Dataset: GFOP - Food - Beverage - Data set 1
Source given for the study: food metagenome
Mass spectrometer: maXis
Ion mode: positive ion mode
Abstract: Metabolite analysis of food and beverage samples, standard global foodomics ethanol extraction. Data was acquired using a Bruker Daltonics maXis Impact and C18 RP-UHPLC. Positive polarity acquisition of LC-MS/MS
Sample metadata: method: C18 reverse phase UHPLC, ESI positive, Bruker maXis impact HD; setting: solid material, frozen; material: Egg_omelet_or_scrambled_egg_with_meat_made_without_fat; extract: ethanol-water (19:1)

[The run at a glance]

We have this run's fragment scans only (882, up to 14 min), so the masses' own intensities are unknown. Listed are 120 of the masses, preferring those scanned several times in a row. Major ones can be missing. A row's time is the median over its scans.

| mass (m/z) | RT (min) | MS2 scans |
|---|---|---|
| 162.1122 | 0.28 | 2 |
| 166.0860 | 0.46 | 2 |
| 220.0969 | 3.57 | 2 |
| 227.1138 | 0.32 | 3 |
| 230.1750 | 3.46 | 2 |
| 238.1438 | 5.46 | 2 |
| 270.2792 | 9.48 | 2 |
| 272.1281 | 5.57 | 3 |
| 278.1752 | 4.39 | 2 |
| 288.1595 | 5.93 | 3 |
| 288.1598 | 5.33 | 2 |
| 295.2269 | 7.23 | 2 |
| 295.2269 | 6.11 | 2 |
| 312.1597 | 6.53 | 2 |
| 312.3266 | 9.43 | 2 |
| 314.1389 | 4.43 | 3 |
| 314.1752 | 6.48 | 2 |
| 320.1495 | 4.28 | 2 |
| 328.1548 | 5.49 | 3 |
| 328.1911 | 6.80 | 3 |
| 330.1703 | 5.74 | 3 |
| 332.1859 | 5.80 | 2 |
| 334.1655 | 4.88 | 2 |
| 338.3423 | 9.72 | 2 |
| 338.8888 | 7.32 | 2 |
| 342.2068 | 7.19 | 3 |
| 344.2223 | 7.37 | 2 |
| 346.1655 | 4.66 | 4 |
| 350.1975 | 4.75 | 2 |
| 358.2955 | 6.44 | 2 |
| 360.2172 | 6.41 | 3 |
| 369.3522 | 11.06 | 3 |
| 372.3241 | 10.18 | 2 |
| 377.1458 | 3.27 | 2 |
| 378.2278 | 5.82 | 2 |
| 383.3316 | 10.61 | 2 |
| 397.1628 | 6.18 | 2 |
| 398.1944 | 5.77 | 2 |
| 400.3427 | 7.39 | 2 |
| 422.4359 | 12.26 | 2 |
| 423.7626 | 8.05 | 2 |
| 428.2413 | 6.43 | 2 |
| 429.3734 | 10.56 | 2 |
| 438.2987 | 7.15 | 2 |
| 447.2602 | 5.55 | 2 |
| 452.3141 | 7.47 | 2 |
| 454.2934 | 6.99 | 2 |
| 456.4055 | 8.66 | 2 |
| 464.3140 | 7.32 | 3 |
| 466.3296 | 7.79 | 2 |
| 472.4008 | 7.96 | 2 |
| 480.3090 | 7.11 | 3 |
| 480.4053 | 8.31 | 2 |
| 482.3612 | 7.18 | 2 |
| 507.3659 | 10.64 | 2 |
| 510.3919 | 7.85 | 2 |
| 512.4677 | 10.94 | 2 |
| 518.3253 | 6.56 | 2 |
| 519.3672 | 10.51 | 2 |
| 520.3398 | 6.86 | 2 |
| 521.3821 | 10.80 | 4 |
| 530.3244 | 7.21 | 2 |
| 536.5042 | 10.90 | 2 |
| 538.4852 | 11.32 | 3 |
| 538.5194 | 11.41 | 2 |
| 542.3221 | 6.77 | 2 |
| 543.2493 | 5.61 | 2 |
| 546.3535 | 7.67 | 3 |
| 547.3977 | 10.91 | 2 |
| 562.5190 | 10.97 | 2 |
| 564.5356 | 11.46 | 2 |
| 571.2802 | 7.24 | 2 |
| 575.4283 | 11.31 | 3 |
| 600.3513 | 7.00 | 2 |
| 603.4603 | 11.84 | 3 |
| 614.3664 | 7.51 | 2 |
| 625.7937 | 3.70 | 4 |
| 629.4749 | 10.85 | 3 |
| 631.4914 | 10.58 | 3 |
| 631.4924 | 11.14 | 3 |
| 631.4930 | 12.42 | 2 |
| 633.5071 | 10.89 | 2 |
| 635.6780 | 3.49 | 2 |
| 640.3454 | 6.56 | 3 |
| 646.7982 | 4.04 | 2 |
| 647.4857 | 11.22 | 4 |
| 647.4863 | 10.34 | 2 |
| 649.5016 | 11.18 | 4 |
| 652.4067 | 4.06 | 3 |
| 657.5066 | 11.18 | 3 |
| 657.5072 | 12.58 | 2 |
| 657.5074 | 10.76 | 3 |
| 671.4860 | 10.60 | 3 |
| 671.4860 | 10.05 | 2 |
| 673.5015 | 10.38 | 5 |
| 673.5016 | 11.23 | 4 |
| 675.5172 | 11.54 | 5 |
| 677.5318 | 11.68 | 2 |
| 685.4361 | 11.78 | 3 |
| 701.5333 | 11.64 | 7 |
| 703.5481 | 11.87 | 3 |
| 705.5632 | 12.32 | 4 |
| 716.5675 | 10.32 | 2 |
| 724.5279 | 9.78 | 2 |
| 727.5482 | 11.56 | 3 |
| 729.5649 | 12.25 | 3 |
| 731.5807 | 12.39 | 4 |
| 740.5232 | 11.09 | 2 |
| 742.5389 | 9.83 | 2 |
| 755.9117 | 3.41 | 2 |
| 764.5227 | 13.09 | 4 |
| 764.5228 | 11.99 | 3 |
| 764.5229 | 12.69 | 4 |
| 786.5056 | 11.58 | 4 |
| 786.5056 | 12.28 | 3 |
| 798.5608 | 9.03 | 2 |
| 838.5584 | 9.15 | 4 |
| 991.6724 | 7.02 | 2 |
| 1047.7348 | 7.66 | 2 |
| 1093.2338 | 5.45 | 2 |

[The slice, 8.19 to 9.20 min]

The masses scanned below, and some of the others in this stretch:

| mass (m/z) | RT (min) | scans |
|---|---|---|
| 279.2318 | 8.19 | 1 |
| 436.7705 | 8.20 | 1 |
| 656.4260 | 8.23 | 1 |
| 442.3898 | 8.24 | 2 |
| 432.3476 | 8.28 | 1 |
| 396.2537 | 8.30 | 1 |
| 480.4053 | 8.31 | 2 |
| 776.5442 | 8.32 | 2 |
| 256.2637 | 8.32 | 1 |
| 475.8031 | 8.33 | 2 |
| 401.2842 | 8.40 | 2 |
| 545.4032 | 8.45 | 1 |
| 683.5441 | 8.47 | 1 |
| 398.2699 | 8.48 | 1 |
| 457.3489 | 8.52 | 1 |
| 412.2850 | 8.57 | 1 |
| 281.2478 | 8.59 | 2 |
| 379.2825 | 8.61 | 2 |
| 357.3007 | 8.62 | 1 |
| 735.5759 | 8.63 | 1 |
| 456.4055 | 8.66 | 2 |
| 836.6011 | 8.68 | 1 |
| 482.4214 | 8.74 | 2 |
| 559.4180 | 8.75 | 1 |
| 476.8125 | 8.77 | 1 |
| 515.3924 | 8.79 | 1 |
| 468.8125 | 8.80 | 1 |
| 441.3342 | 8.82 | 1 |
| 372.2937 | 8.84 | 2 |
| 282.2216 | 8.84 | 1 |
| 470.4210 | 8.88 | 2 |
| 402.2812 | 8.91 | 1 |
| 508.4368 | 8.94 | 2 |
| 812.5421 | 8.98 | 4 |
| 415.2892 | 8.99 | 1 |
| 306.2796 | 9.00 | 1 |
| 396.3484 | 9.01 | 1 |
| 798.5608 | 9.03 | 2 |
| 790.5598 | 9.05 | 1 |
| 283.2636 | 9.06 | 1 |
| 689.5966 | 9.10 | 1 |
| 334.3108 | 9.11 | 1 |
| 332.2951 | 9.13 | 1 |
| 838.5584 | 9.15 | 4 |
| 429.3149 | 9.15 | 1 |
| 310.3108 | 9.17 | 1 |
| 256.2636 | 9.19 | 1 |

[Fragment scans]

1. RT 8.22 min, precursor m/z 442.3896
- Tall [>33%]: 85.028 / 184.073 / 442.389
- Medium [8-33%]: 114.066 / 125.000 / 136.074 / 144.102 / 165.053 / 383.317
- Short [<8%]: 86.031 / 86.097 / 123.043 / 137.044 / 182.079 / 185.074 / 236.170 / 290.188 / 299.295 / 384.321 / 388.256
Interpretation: acylcarnitine; CAR 19:0; C26H51NO4; [M+H]+.
Peak formulas, by exact mass:
- 442.389 C26H52NO4+ precursor
- 299.295 C19H39O2+
- 144.102 C7H14NO2+
- 86.097 C5H12N+
- 85.028 C4H5O2+

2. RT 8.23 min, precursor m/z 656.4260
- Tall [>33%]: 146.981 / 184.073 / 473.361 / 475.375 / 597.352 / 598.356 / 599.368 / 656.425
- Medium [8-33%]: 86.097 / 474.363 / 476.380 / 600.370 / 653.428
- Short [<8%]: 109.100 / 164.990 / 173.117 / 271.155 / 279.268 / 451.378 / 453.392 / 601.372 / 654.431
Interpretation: Ion C33H64NNaO8P+, likely [M+Na]+ of C33H64NO8P; structure open. Confidence 0.94. Likely class: Glycerophospholipids.
Peak formulas, by exact mass:
- 656.425 C33H64NNaO8P+ precursor
- 599.368 C30H57NaO8P+ loss of C3H7N
- 597.352 C30H55NaO8P+ loss of C3H9N
- 475.375 C28H52NaO4+
- 279.268 C19H35O+
- 146.981 C2H5NaO4P+
- 86.097 C5H12N+

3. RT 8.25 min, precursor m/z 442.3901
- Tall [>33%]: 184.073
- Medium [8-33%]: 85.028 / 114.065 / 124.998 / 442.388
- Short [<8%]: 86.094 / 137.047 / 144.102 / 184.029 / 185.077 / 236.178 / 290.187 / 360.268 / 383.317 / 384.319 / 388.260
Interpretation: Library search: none. No formula scored well. Small ions: 114.065 C4H8N3O+, 85.028 C4H5O2+.

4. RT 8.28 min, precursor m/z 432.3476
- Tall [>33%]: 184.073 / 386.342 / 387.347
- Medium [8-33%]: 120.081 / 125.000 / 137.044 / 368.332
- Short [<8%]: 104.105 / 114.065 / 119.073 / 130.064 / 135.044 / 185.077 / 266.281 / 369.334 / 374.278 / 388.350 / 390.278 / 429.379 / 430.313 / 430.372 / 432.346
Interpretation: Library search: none. No formula scored well. Precursor loses CH2O2 to 386.342, CH2O2 + H2O to 368.332. Small ions: 120.081 C8H10N+.

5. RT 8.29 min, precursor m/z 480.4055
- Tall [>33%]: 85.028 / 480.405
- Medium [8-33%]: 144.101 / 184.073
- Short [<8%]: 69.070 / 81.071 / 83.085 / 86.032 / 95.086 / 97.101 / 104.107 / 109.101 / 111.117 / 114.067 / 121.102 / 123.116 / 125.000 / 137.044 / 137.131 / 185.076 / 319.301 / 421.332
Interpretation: acylcarnitine; CAR 22:2; C29H53NO4; [M+H]+.
Peak formulas, by exact mass:
- 480.405 C29H54NO4+ precursor
- 144.101 C7H14NO2+
- 111.117 C8H15+
- 109.101 C8H13+
- 97.101 C7H13+
- 95.086 C7H11+
- 85.028 C4H5O2+

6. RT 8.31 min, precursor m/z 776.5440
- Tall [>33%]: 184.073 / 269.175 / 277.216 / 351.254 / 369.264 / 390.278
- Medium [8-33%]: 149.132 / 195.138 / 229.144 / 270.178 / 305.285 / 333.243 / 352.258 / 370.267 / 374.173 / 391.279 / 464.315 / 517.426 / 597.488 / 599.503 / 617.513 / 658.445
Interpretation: Ion C41H79NO10P+, likely [M+H]+ of C41H78NO10P; structure open. Confidence 0.95. Likely class: Glycerophospholipids.
Peak formulas, by exact mass:
- 658.445 C35H65NO8P+
- 617.513 C39H69O5+
- 599.503 C39H67O4+
- 597.488 C39H65O4+
- 517.426 C33H57O4+
- 390.278 C27H36NO+
- 374.173 C17H29NO6P+
- 369.264 C21H37O5+
- 333.243 C21H33O3+
- 277.216 C18H29O2+
- 269.175 C15H25O4+
- 229.144 C12H21O4+
- 195.138 C12H19O2+
- 149.132 C11H17+

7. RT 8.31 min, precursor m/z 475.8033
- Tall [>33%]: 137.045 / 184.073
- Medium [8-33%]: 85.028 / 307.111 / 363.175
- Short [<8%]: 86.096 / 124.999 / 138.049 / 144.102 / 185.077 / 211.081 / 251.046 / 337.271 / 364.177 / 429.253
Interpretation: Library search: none. No formula scored well. Small ions: 137.045 C5H5N4O+, 85.028 C4H5O2+.

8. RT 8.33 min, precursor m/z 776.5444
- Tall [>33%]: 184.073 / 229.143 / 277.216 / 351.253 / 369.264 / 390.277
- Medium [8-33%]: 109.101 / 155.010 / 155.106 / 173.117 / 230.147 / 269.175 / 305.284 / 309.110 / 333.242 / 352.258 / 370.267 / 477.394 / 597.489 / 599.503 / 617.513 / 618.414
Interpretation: Ion C41H79NO10P+, likely [M+H]+ of C41H78NO10P; structure open. Confidence 0.95. Likely class: Glycerophospholipids.
Peak formulas, by exact mass:
- 618.414 C32H61NO8P+
- 617.513 C39H69O5+
- 599.503 C39H67O4+
- 477.394 C30H53O4+
- 369.264 C21H37O5+
- 351.253 C21H35O4+
- 333.242 C21H33O3+
- 309.110 C12H22O7P+
- 305.284 C21H37O+
- 277.216 C18H29O2+
- 269.175 C15H25O4+
- 229.143 C12H21O4+
- 173.117 C9H17O3+
- 155.106 C9H15O2+
- 155.010 C3H8O5P+
- 109.101 C8H13+

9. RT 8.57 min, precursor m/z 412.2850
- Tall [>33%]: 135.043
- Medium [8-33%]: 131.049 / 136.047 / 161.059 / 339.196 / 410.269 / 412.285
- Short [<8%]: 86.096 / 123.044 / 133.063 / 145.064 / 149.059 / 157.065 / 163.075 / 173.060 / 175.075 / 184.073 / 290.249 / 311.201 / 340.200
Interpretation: Putatively Brachystamide b (C26H37NO3, [M+H]+): CC(C)CNC(=O)C=CC=CCCCCCCCCC=Cc1ccc2c(c1)OCO2 Branching and double-bond position are not determined by this spectrum. Class: Benzodioxoles.
Peak formulas, by exact mass:
- 412.285 C26H38NO3+ precursor
- 339.196 C22H27O3+ loss of C4H11N
- 311.201 C21H27O2+
- 175.075 C11H11O2+
- 173.060 C11H9O2+
- 163.075 C10H11O2+
- 161.059 C10H9O2+
- 157.065 C11H9O+
- 149.059 C9H9O2+
- 145.064 C10H9O+
- 135.043 C8H7O2+
- 131.049 C9H7O+
- 123.044 C7H7O2+

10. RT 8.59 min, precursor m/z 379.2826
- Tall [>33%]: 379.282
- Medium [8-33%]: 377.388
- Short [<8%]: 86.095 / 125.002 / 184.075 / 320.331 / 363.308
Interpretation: Best ion formula, uncertain: C21H40NaO4+. Possibly formed in the source.

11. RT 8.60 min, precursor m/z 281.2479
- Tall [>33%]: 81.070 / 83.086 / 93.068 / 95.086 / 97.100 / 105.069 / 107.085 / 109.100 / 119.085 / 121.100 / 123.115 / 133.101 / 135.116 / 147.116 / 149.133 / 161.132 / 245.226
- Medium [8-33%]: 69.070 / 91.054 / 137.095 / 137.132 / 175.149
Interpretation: Composition C18H33O2+; not identified further. Confidence 1.00. Likely class: Fatty Acyls.
Peak formulas, by exact mass:
- 245.226 C18H29+ loss of 2 H2O
- 149.133 C11H17+
- 147.116 C11H15+
- 137.132 C10H17+
- 137.095 C9H13O+
- 135.116 C10H15+
- 133.101 C10H13+
- 121.100 C9H13+
- 119.085 C9H11+
- 109.100 C8H13+
- 107.085 C8H11+
- 105.069 C8H9+
- 97.100 C7H13+
- 95.086 C7H11+
- 91.054 C7H7+
- 83.086 C6H11+
- 81.070 C6H9+
- 69.070 C5H9+

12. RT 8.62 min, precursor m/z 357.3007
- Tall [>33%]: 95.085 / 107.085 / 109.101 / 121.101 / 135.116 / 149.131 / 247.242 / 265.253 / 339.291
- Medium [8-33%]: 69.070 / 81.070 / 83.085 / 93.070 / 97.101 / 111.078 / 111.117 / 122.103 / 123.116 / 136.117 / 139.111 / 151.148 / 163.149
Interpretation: Lipid MG 18:1 (C21H40O4, [M+H]+), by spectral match.
Peak formulas, by exact mass:
- 265.253 C18H33O+ loss of C3H8O3
- 247.242 C18H31+
- 151.148 C11H19+
- 149.131 C11H17+
- 139.111 C9H15O+
- 135.116 C10H15+
- 123.116 C9H15+
- 121.101 C9H13+
- 111.117 C8H15+
- 109.101 C8H13+
- 107.085 C8H11+
- 97.101 C7H13+
- 95.085 C7H11+
- 93.070 C7H9+
- 83.085 C6H11+
- 81.070 C6H9+

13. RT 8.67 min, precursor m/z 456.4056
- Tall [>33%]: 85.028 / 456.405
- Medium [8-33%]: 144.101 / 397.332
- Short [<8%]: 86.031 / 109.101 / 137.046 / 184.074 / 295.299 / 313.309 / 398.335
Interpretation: CAR 20:0, C27H53NO4, [M+H]+; acylcarnitine by its class-specific fragments. Branching and the place of the chain on the backbone are not determined.
Peak formulas, by exact mass:
- 456.405 C27H54NO4+ precursor
- 397.332 C24H45O4+ loss of C3H9N
- 295.299 C20H39O+
- 144.101 C7H14NO2+
- 85.028 C4H5O2+

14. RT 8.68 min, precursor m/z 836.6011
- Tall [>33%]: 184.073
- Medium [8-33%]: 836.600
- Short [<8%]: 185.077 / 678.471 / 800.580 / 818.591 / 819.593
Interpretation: A weak lead: PC 36:1;O3, C44H86NO11P, [M+H]+. Confidence 0.56.
Peak formulas, by exact mass:
- 836.600 C44H87NO11P+ precursor
- 818.591 C44H85NO10P+ loss of H2O
- 678.471 C35H69NO9P+

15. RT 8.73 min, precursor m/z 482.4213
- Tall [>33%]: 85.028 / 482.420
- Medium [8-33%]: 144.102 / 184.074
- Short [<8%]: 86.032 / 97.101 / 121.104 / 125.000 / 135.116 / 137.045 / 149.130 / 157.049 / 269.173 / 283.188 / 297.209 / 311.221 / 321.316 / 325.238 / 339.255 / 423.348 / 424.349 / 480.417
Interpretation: [M+H]+ of CAR 22:1, C29H55NO4 (rule-based lipid annotation).
Peak formulas, by exact mass:
- 321.316 C22H41O+
- 311.221 C18H31O4+
- 157.049 C7H9O4+
- 144.102 C7H14NO2+
- 135.116 C10H15+
- 97.101 C7H13+
- 85.028 C4H5O2+

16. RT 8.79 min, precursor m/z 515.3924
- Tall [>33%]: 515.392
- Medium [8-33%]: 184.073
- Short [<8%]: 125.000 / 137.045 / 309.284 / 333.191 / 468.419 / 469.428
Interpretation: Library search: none. Ranked ion formulas (unconfirmed): C27H56NaO7+, score 0.16.

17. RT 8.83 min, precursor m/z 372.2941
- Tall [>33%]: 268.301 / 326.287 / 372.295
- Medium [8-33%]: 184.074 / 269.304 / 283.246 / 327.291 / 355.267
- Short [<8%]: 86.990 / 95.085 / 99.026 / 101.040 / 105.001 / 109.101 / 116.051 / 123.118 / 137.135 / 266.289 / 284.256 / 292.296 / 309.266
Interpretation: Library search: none. No formula scored well. Precursor loses NH3 to 355.267, CH2O2 to 326.287. Small ions: 109.101 C8H13+, 95.085 C7H11+.

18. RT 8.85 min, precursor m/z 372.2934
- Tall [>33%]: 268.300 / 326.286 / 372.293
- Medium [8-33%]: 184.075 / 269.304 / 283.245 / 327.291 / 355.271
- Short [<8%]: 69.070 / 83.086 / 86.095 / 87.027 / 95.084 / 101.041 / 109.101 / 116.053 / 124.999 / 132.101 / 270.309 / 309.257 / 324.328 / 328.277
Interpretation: Ion C21H42NO2S+, likely [M+H]+ of C21H41NO2S; structure open. Confidence 0.93. Likely class: Carboxylic acids and derivatives.
Peak formulas, by exact mass:
- 372.293 C21H42NO2S+ precursor
- 326.286 C20H40NS+ loss of CH2O2
- 283.245 C18H35S+ loss of C3H7NO2
- 268.300 C18H38N+
- 132.101 C6H14NO2+
- 116.053 C5H10NS+
- 109.101 C8H13+
- 83.086 C6H11+
Ranked candidates for C21H41NO2S [M+H]+:
- 0.22 CCCCCCCCCCCCCCCCCC1NC(C(=O)O)CS1 (in silico)
- 0.78 none of these

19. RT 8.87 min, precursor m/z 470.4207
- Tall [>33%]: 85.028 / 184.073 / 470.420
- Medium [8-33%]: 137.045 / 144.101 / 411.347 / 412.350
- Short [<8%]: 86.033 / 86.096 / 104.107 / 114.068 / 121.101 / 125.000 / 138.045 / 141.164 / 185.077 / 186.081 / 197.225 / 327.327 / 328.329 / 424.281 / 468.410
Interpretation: [M+H]+ of CAR 21:0, C28H55NO4 (rule-based lipid annotation). Branching and the place of the chain on the backbone are not determined.
Peak formulas, by exact mass:
- 470.420 C28H56NO4+ precursor
- 411.347 C25H47O4+ loss of C3H9N
- 144.101 C7H14NO2+
- 86.096 C5H12N+
- 85.028 C4H5O2+

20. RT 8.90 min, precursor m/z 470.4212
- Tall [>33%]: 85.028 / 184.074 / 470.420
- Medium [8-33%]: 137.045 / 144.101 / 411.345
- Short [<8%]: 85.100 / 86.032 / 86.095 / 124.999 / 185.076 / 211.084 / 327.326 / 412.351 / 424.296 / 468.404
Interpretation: Fragments are those of a acylcarnitine. Mass fits CAR 21:0, C28H55NO4, as [M+H]+.
Peak formulas, by exact mass:
- 470.420 C28H56NO4+ precursor
- 411.345 C25H47O4+ loss of C3H9N
- 327.326 C21H43O2+
- 144.101 C7H14NO2+
- 85.028 C4H5O2+

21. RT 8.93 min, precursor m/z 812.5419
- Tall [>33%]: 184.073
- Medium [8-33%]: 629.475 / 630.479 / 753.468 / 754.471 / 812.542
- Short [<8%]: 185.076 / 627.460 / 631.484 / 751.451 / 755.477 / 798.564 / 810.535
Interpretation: Best ion formula, uncertain: C42H80NNaO10P+. Confidence 0.62. Likely class: Glycerophospholipids.
Peak formulas, by exact mass:
- 753.468 C39H71NaO10P+ loss of C3H9N

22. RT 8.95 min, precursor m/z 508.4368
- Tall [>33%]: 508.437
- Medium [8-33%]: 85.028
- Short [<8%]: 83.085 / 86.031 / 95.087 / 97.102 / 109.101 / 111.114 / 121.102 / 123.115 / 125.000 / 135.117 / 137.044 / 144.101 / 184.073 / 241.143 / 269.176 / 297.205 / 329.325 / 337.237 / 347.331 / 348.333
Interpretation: Composition C31H58NO4+; not identified further. Confidence 0.99. Likely class: Fatty Acyls.
Peak formulas, by exact mass:
- 347.331 C24H43O+
- 241.143 C13H21O4+
- 144.101 C7H14NO2+
- 135.117 C10H15+
- 109.101 C8H13+
- 97.102 C7H13+
- 85.028 C4H5O2+
- 83.085 C6H11+

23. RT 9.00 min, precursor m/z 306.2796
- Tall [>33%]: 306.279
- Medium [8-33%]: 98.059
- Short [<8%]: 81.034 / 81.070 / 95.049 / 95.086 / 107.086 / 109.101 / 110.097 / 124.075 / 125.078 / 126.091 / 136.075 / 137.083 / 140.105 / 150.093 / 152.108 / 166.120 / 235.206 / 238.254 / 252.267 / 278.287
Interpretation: A weak lead: FA 16:2 amide of pyrrolidine, C20H35NO, [M+H]+. Confidence 0.77.
Peak formulas, by exact mass:
- 306.279 C20H36NO+ precursor
- 235.206 C16H27O+ loss of C4H9N
- 152.108 C9H14NO+
- 137.083 C8H11NO+•
- 136.075 C8H10NO+
- 126.091 C7H12NO+
- 124.075 C7H10NO+
- 110.097 C7H12N+
- 109.101 C8H13+
- 107.086 C8H11+
- 98.059 C5H8NO+
- 95.086 C7H11+
- 95.049 C6H7O+
- 81.070 C6H9+
- 81.034 C5H5O+

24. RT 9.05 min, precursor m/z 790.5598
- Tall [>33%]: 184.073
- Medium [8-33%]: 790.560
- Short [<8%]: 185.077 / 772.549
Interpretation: Ion C42H81NO10P+, likely [M+H]+ of C42H80NO10P; structure open. Confidence 0.94. Likely class: Glycerophospholipids.

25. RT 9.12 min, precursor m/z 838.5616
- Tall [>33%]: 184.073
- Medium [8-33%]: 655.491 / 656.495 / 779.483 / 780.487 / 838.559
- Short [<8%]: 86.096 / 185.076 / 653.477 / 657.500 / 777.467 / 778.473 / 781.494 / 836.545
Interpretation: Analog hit: PC 36:5 | [M+H]+ | delta +58.0055 | +C2H2O2. 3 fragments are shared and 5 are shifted. That gives C46H80NO10P ([M+H]+). The scaffold is a hypothesis.
Peak formulas, by exact mass:
- 838.559 C46H81NO10P+ precursor
- 653.477 C41H65O6+

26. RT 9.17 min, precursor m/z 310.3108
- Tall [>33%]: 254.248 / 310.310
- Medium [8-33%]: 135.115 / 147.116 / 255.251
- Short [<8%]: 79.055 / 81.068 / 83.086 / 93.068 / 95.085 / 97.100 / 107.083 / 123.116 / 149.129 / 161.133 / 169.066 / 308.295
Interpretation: Composition C20H40NO+; not identified further. Confidence 0.91.
Peak formulas, by exact mass:
- 310.310 C20H40NO+ precursor
- 254.248 C16H32NO+ loss of C4H8
- 161.133 C12H17+
- 147.116 C11H15+
- 123.116 C9H15+
- 97.100 C7H13+
- 95.085 C7H11+
- 83.086 C6H11+
- 79.055 C6H7+

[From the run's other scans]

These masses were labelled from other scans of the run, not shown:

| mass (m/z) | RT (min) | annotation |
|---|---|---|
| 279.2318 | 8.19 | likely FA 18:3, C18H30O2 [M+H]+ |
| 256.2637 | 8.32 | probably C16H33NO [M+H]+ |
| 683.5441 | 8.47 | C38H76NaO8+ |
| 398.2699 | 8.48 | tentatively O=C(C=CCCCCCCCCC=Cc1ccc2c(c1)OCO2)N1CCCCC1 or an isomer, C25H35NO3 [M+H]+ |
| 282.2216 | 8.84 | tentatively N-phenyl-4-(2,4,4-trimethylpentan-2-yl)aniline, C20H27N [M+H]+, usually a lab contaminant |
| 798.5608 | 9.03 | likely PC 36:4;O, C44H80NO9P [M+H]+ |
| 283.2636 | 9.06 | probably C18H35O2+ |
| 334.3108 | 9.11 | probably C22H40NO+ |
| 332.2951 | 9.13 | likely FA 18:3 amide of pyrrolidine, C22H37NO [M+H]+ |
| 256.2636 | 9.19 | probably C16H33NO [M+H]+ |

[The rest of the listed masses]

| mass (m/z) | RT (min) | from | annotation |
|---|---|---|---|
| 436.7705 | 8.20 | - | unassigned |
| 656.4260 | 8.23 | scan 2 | probably C33H64NO8P [M+Na]+ |
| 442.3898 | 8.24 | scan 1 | CAR 19:0, C26H51NO4 [M+H]+ |
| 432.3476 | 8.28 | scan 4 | unassigned |
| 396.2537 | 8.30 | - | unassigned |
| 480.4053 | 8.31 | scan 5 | CAR 22:2, C29H53NO4 [M+H]+ |
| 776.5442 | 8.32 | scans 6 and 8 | probably C41H78NO10P [M+H]+ |
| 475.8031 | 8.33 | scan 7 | unassigned |
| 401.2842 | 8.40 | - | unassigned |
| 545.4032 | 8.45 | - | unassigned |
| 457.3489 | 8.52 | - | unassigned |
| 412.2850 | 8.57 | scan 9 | putatively Brachystamide b or an isomer, C26H37NO3 [M+H]+ |
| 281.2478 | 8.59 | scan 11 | C18H33O2+ |
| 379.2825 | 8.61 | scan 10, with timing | probably [M+Na]+ of the molecule that gives 357.3007 (putatively MG 18:1) |
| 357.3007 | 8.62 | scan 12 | putatively MG 18:1, C21H40O4 [M+H]+ |
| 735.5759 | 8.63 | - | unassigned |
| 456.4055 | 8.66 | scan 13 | CAR 20:0, C27H53NO4 [M+H]+ |
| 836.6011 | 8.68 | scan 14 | tentatively PC 36:1;O3, C44H86NO11P [M+H]+ |
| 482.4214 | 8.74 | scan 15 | CAR 22:1, C29H55NO4 [M+H]+ |
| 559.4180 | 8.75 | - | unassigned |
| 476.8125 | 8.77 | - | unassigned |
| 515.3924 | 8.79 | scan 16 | unassigned |
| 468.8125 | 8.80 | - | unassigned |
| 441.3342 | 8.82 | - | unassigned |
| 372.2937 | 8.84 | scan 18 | probably C21H41NO2S [M+H]+ |
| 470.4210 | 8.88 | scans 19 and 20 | CAR 21:0, C28H55NO4 [M+H]+ |
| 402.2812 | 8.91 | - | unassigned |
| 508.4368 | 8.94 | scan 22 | C31H58NO4+ |
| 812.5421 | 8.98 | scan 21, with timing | probably [M+Na]+ of the molecule that gives 790.5598 (C42H80NO10P) |
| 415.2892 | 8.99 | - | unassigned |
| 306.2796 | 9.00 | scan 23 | tentatively FA 16:2 amide of pyrrolidine, C20H35NO [M+H]+ |
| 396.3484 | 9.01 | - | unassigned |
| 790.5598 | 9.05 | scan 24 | probably C42H80NO10P [M+H]+ |
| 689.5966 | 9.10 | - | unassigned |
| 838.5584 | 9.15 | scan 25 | probably C46H80NO10P [M+H]+ |
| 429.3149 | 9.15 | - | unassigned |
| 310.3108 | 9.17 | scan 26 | C20H40NO+ |

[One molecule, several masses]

- At 8.62 min, 2 masses probably come from one molecule, putatively MG 18:1 (C21H40O4): 357.3007 [M+H]+ and 379.2825 [M+Na]+.
- At 9.05 min, 2 masses probably come from one molecule, C42H80NO10P: 790.5598 [M+H]+ and 812.5421 [M+Na]+.